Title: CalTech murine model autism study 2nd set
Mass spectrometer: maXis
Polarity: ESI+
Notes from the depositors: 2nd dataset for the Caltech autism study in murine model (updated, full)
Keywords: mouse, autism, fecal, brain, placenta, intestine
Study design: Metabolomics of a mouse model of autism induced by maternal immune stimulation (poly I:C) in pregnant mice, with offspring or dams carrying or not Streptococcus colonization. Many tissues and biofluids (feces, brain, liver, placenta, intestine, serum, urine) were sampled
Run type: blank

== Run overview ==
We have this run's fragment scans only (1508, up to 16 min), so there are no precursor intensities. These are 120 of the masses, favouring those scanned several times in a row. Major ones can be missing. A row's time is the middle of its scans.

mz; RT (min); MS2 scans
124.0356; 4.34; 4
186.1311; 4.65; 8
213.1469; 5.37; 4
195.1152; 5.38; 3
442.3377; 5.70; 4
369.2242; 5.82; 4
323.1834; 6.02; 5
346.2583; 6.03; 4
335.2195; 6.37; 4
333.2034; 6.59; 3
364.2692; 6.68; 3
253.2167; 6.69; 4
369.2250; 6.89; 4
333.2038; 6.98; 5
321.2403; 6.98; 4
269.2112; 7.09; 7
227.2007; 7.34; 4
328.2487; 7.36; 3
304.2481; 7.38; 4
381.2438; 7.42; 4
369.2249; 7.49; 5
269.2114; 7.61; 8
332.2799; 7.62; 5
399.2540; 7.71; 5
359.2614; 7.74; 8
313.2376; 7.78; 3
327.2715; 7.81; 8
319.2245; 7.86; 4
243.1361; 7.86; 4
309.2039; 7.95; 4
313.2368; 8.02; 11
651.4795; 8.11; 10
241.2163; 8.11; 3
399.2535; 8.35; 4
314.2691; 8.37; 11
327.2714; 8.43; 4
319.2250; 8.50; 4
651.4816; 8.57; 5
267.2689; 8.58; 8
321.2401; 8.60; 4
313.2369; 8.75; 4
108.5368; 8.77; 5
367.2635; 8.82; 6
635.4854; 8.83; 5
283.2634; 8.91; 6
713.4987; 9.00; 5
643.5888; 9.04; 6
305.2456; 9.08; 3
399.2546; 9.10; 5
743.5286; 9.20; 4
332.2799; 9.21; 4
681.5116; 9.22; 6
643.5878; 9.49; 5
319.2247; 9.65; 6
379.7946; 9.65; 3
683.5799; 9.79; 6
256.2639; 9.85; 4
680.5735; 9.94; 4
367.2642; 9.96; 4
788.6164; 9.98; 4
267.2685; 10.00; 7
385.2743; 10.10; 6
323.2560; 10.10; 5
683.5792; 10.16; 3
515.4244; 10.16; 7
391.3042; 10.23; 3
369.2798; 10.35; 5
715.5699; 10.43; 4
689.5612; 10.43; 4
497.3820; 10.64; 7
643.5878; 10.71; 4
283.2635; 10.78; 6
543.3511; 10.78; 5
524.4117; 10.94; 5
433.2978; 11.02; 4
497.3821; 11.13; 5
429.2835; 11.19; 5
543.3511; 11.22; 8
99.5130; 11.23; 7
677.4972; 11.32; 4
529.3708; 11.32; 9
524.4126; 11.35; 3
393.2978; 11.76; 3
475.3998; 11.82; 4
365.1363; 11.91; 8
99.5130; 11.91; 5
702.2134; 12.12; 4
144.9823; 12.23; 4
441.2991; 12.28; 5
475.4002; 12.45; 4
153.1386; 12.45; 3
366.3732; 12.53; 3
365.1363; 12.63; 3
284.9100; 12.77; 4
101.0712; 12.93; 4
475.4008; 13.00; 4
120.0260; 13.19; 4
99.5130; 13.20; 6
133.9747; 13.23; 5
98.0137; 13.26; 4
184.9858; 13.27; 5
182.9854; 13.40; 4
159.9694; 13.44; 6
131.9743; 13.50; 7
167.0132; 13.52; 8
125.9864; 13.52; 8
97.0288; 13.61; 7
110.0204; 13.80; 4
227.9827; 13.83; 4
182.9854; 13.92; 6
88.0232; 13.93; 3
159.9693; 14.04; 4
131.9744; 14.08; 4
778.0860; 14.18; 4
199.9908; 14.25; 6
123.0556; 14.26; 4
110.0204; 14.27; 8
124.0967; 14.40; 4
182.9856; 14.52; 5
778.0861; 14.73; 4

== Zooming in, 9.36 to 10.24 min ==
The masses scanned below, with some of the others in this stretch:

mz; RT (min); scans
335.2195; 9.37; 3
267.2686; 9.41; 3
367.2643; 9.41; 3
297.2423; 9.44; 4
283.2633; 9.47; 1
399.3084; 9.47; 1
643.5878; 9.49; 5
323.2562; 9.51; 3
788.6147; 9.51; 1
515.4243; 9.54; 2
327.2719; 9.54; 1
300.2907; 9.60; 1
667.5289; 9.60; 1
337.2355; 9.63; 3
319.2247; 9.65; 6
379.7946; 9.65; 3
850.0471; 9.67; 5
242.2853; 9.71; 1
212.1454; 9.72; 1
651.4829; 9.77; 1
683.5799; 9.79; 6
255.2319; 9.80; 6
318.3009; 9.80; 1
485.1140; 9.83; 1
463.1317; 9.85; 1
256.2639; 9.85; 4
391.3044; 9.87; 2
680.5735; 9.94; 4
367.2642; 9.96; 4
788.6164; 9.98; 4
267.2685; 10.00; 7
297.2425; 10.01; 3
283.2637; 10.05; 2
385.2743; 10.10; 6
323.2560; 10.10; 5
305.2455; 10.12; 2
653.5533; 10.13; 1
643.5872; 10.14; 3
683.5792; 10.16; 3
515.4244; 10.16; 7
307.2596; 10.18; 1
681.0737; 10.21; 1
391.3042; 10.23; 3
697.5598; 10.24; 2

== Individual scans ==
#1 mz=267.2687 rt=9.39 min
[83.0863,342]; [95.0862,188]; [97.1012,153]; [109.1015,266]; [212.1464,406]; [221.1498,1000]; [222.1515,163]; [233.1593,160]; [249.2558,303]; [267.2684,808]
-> Composition C18H35O+; not identified further.

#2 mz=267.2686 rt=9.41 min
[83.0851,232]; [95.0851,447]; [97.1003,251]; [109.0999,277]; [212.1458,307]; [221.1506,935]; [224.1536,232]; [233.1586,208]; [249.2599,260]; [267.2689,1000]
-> Composition C18H35O+; not identified further.

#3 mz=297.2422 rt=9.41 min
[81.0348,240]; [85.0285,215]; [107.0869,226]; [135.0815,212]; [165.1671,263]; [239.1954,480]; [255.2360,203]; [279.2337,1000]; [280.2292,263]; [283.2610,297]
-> Fragments with one fitting formula: 107.0869 C8H11+, 85.0285 C4H5O2+, 81.0348 C5H5O+.

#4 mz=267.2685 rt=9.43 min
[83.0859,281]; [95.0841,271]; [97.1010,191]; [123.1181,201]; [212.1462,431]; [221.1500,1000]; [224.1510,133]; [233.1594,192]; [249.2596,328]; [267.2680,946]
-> Composition C18H35O+; not identified further.

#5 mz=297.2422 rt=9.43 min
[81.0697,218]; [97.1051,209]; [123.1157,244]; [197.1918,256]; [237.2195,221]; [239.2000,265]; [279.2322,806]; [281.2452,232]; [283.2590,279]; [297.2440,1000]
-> Composition C18H33O3+; not identified further.

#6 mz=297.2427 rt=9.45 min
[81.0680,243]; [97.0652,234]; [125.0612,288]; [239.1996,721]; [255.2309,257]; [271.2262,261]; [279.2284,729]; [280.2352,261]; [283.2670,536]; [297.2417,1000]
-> Composition C18H33O3+; not identified further.

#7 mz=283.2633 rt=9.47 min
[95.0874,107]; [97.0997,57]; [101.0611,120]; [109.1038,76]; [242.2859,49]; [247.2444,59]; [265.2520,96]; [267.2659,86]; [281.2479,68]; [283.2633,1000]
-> Composition C18H35O2+; not identified further.

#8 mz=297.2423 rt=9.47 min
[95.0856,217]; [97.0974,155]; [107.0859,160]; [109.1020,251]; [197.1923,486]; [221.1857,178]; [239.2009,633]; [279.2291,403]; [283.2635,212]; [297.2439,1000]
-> Composition C18H33O3+; not identified further.

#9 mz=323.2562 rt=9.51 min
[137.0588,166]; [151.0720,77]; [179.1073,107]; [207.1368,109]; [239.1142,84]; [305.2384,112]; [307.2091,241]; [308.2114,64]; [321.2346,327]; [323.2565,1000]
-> Ion formula probably C20H35O3+. A better scan would help confirm this.

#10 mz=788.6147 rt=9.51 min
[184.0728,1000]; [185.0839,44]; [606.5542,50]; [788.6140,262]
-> phosphatidylcholine; PC 36:1; C44H86NO8P; [M+H]+. Sum composition; the individual chains are not resolved.
Annotated peaks: 788.6140 C44H87NO8P+ (precursor); 184.0728 C5H15NO4P+

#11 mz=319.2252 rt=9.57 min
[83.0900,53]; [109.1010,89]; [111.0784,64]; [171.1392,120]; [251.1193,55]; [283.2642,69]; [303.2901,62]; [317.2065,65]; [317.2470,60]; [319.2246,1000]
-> Fragments with one fitting formula: 171.1392 C10H19O2+, 109.1010 C8H13+.

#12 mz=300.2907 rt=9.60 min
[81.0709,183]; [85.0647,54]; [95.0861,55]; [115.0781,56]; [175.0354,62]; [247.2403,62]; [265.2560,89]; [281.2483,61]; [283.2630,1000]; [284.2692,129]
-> Composition C18H38NO2+; not identified further. (p = 0.99).
Annotated peaks: 283.2630 C18H35O2+ (NH3 lost); 95.0861 C7H11+; 85.0647 C5H9O+; 81.0709 C6H9+

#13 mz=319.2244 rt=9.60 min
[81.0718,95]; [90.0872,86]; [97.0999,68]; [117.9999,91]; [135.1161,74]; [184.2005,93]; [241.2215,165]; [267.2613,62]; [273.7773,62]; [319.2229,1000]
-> Unknown.

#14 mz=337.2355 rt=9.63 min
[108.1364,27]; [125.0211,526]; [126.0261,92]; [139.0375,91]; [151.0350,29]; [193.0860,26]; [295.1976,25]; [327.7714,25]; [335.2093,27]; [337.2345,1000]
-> Ion formula probably C18H34NaO4+. (p = 0.59).
Annotated peaks: 337.2345 C18H34NaO4+ (precursor); 139.0375 C5H8NaO3+; 125.0211 C4H6NaO3+

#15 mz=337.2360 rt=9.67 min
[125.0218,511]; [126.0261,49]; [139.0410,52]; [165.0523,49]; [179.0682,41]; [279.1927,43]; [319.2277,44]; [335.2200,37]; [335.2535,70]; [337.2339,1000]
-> Ion formula probably C18H34NaO4+. (p = 0.66).
Annotated peaks: 337.2339 C18H34NaO4+ (precursor); 279.1927 C15H28NaO3+ (C3H6O lost); 179.0682 C8H12NaO3+; 165.0523 C7H10NaO3+; 125.0218 C4H6NaO3+

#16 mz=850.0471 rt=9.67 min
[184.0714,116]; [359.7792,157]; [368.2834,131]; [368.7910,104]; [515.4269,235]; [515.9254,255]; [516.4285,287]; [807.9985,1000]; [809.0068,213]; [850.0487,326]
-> Mass differences fit C3H6 to 807.9985.

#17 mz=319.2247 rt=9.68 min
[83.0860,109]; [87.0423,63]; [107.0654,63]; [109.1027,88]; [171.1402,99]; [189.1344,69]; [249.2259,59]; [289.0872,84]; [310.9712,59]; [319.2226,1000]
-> Ion formula probably C18H32NaO3+. This ion alone may not settle the call.

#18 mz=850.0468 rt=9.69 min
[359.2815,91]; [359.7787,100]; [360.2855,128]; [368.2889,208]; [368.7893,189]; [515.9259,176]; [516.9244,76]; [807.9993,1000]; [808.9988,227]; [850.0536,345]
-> Mass differences fit C3H6 to 807.9993.

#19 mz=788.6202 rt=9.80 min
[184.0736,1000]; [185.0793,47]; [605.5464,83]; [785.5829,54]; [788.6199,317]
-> [M+H]+ of PC 36:1, C44H86NO8P (rule-based lipid annotation).
Annotated peaks: 788.6199 C44H87NO8P+ (precursor); 184.0736 C5H15NO4P+

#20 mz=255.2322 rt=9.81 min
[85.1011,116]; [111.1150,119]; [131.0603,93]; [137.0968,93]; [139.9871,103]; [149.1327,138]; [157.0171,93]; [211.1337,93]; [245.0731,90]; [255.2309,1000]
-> Ion formula probably C16H31O2+.

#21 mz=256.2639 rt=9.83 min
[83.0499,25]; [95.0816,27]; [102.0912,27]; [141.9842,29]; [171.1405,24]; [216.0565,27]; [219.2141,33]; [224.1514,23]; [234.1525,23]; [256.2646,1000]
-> Ion formula probably C16H34NO+.

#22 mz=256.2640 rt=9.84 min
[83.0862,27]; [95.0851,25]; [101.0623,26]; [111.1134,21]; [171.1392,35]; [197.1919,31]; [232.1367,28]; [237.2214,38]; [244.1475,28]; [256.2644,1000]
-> Ion formula probably C16H34NO+.

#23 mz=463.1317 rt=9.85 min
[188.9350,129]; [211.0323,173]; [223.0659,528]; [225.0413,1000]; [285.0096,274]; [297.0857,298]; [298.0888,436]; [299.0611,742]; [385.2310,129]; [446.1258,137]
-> Not annotated.

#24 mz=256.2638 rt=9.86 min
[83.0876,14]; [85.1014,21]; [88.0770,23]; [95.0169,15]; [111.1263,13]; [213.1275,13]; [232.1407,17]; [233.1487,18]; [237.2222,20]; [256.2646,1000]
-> Ion formula probably C16H34NO+.

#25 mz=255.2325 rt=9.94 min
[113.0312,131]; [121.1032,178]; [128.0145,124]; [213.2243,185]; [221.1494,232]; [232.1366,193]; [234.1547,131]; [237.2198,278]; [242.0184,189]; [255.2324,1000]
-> Ion formula probably C16H31O2+. Much of the strong signal is not assigned to this ion.

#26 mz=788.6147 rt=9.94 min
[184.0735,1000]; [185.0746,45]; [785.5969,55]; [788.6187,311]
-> Level 3: PC 36:1 | C44H86NO8P | [M+H]+.
Annotated peaks: 788.6187 C44H87NO8P+ (precursor); 184.0735 C5H15NO4P+

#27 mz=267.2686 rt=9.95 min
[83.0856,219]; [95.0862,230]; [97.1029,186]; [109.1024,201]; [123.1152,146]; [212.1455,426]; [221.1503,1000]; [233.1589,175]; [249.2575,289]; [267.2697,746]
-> Ion formula probably C18H35O+. This spectrum alone may not be enough to confirm it. Much of the strong signal is not assigned to this ion.

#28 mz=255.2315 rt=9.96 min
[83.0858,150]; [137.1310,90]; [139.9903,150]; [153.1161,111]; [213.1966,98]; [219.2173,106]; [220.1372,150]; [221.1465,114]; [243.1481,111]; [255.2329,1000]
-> Ion formula probably C16H31O2+.

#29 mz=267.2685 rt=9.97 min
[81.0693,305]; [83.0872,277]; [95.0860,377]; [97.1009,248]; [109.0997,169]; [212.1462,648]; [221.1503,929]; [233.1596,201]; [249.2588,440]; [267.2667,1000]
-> Ion formula probably C18H35O+. This spectrum alone may not be enough to confirm it.

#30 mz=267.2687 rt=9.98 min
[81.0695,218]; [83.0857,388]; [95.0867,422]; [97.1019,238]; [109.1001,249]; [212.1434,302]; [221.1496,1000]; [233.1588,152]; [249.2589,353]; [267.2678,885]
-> Composition C18H35O+; not identified further. (p = 1.00).
Annotated peaks: 267.2678 C18H35O+ (precursor); 249.2589 C18H33+ (H2O lost); 109.1001 C8H13+; 97.1019 C7H13+; 95.0867 C7H11+; 83.0857 C6H11+; 81.0695 C6H9+

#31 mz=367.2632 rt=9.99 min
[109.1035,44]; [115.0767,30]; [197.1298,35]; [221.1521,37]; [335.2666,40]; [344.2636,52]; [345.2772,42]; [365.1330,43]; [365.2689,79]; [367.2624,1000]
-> Fragments with one fitting formula: 115.0767 C6H11O2+.

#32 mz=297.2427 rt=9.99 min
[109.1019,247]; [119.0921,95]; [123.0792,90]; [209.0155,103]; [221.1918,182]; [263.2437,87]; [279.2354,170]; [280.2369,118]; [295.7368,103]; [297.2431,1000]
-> Ion formula probably C18H33O3+. A better scan would help confirm this.

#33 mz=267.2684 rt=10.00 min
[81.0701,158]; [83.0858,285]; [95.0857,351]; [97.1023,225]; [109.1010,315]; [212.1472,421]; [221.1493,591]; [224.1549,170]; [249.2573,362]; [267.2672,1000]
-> Composition C18H35O+; not identified further. (p = 1.00).
Annotated peaks: 267.2672 C18H35O+ (precursor); 249.2573 C18H33+ (H2O lost); 109.1010 C8H13+; 97.1023 C7H13+; 95.0857 C7H11+; 83.0858 C6H11+; 81.0701 C6H9+

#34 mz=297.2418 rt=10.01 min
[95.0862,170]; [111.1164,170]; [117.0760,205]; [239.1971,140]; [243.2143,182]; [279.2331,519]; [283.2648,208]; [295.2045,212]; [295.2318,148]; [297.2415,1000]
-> Ion formula probably C18H33O3+.

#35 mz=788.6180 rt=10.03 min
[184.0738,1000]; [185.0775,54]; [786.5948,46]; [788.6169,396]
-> phosphatidylcholine; PC 36:1; C44H86NO8P; [M+H]+.
Annotated peaks: 788.6169 C44H87NO8P+ (precursor); 184.0738 C5H15NO4P+

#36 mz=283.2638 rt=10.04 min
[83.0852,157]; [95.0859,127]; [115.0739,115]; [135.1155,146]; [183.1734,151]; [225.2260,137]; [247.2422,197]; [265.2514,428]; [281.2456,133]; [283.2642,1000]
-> Ion C18H35O2+, likely [M+H]+ of C18H34O2; structure open. (p = 0.92).
Annotated peaks: 283.2642 C18H35O2+ (precursor); 265.2514 C18H33O+ (H2O lost); 247.2422 C18H31+ (2 H2O lost); 183.1734 C12H23O+; 95.0859 C7H11+; 83.0852 C6H11+

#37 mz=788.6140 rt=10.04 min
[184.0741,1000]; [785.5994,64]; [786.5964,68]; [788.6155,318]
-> phosphatidylcholine; PC 36:1; C44H86NO8P; [M+H]+. Only the total of carbons and double bonds is known.
Annotated peaks: 788.6155 C44H87NO8P+ (precursor); 184.0741 C5H15NO4P+

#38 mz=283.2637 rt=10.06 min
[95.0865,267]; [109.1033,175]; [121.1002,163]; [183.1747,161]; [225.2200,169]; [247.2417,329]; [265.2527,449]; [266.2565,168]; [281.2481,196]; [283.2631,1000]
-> Composition C18H35O2+; not identified further. (p = 0.97).
Annotated peaks: 283.2631 C18H35O2+ (precursor); 265.2527 C18H33O+ (H2O lost); 247.2417 C18H31+ (2 H2O lost); 225.2200 C15H29O+ (C3H6O lost); 183.1747 C12H23O+; 121.1002 C9H13+; 95.0865 C7H11+

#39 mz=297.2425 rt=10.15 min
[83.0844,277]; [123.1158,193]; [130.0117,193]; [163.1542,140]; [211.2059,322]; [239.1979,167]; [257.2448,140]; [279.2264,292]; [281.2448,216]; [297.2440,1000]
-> Ion formula probably C18H33O3+.

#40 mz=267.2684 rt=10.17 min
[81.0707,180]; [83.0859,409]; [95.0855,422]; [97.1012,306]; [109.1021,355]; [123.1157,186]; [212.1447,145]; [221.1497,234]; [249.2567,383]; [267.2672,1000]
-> Composition C18H35O+; not identified further. (p = 1.00).
Annotated peaks: 267.2672 C18H35O+ (precursor); 249.2567 C18H33+ (H2O lost); 109.1021 C8H13+; 97.1012 C7H13+; 95.0855 C7H11+; 83.0859 C6H11+; 81.0707 C6H9+

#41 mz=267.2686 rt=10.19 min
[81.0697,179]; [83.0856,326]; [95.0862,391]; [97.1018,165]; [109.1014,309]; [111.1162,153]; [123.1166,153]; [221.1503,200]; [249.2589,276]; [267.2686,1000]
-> Composition C18H35O+; not identified further. (p = 1.00).
Annotated peaks: 267.2686 C18H35O+ (precursor); 249.2589 C18H33+ (H2O lost); 123.1166 C9H15+; 111.1162 C8H15+; 109.1014 C8H13+; 97.1018 C7H13+; 95.0862 C7H11+; 83.0856 C6H11+; 81.0697 C6H9+

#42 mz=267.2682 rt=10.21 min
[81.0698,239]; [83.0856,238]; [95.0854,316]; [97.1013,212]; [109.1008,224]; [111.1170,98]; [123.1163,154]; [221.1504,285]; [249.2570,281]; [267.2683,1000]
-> Composition C18H35O+; not identified further. (p = 1.00).
Annotated peaks: 267.2683 C18H35O+ (precursor); 249.2570 C18H33+ (H2O lost); 123.1163 C9H15+; 111.1170 C8H15+; 109.1008 C8H13+; 97.1013 C7H13+; 95.0854 C7H11+; 83.0856 C6H11+; 81.0698 C6H9+

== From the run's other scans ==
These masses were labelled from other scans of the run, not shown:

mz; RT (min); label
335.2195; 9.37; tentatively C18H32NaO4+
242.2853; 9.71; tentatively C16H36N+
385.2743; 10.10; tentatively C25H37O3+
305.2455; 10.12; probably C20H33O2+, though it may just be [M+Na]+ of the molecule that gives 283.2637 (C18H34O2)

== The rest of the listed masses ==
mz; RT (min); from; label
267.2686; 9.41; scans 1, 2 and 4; probably C18H35O+
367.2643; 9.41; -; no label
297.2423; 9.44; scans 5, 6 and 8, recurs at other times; probably C18H33O3+ (perhaps background, or a peak's tail)
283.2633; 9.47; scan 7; probably C18H35O2+
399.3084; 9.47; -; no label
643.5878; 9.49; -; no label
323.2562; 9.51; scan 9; tentatively C20H35O3+
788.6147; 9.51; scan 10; PC 36:1, C44H86NO8P [M+H]+
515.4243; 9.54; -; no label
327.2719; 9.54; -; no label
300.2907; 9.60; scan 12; C18H38NO2+
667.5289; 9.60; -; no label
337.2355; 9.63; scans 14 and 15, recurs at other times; tentatively C18H34NaO4+ (perhaps background, or a peak's tail)
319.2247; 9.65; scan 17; tentatively C18H32NaO3+
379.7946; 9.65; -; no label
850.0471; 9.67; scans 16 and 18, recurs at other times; no label (perhaps background, or a peak's tail)
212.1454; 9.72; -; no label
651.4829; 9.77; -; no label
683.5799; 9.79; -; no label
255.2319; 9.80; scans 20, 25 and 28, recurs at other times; tentatively C16H31O2+ (perhaps background, or a peak's tail)
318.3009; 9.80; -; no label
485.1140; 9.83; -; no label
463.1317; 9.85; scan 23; no label
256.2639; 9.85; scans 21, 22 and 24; tentatively C16H34NO+
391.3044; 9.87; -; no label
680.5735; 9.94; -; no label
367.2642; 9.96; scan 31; no label
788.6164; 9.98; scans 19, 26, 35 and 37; PC 36:1, C44H86NO8P [M+H]+
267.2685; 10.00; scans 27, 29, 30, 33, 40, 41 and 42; tentatively C18H35O+ (the spectrum may be mixed)
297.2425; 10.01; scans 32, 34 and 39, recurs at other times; tentatively C18H33O3+ (perhaps background, or a peak's tail)
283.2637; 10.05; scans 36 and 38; probably C18H34O2 [M+H]+
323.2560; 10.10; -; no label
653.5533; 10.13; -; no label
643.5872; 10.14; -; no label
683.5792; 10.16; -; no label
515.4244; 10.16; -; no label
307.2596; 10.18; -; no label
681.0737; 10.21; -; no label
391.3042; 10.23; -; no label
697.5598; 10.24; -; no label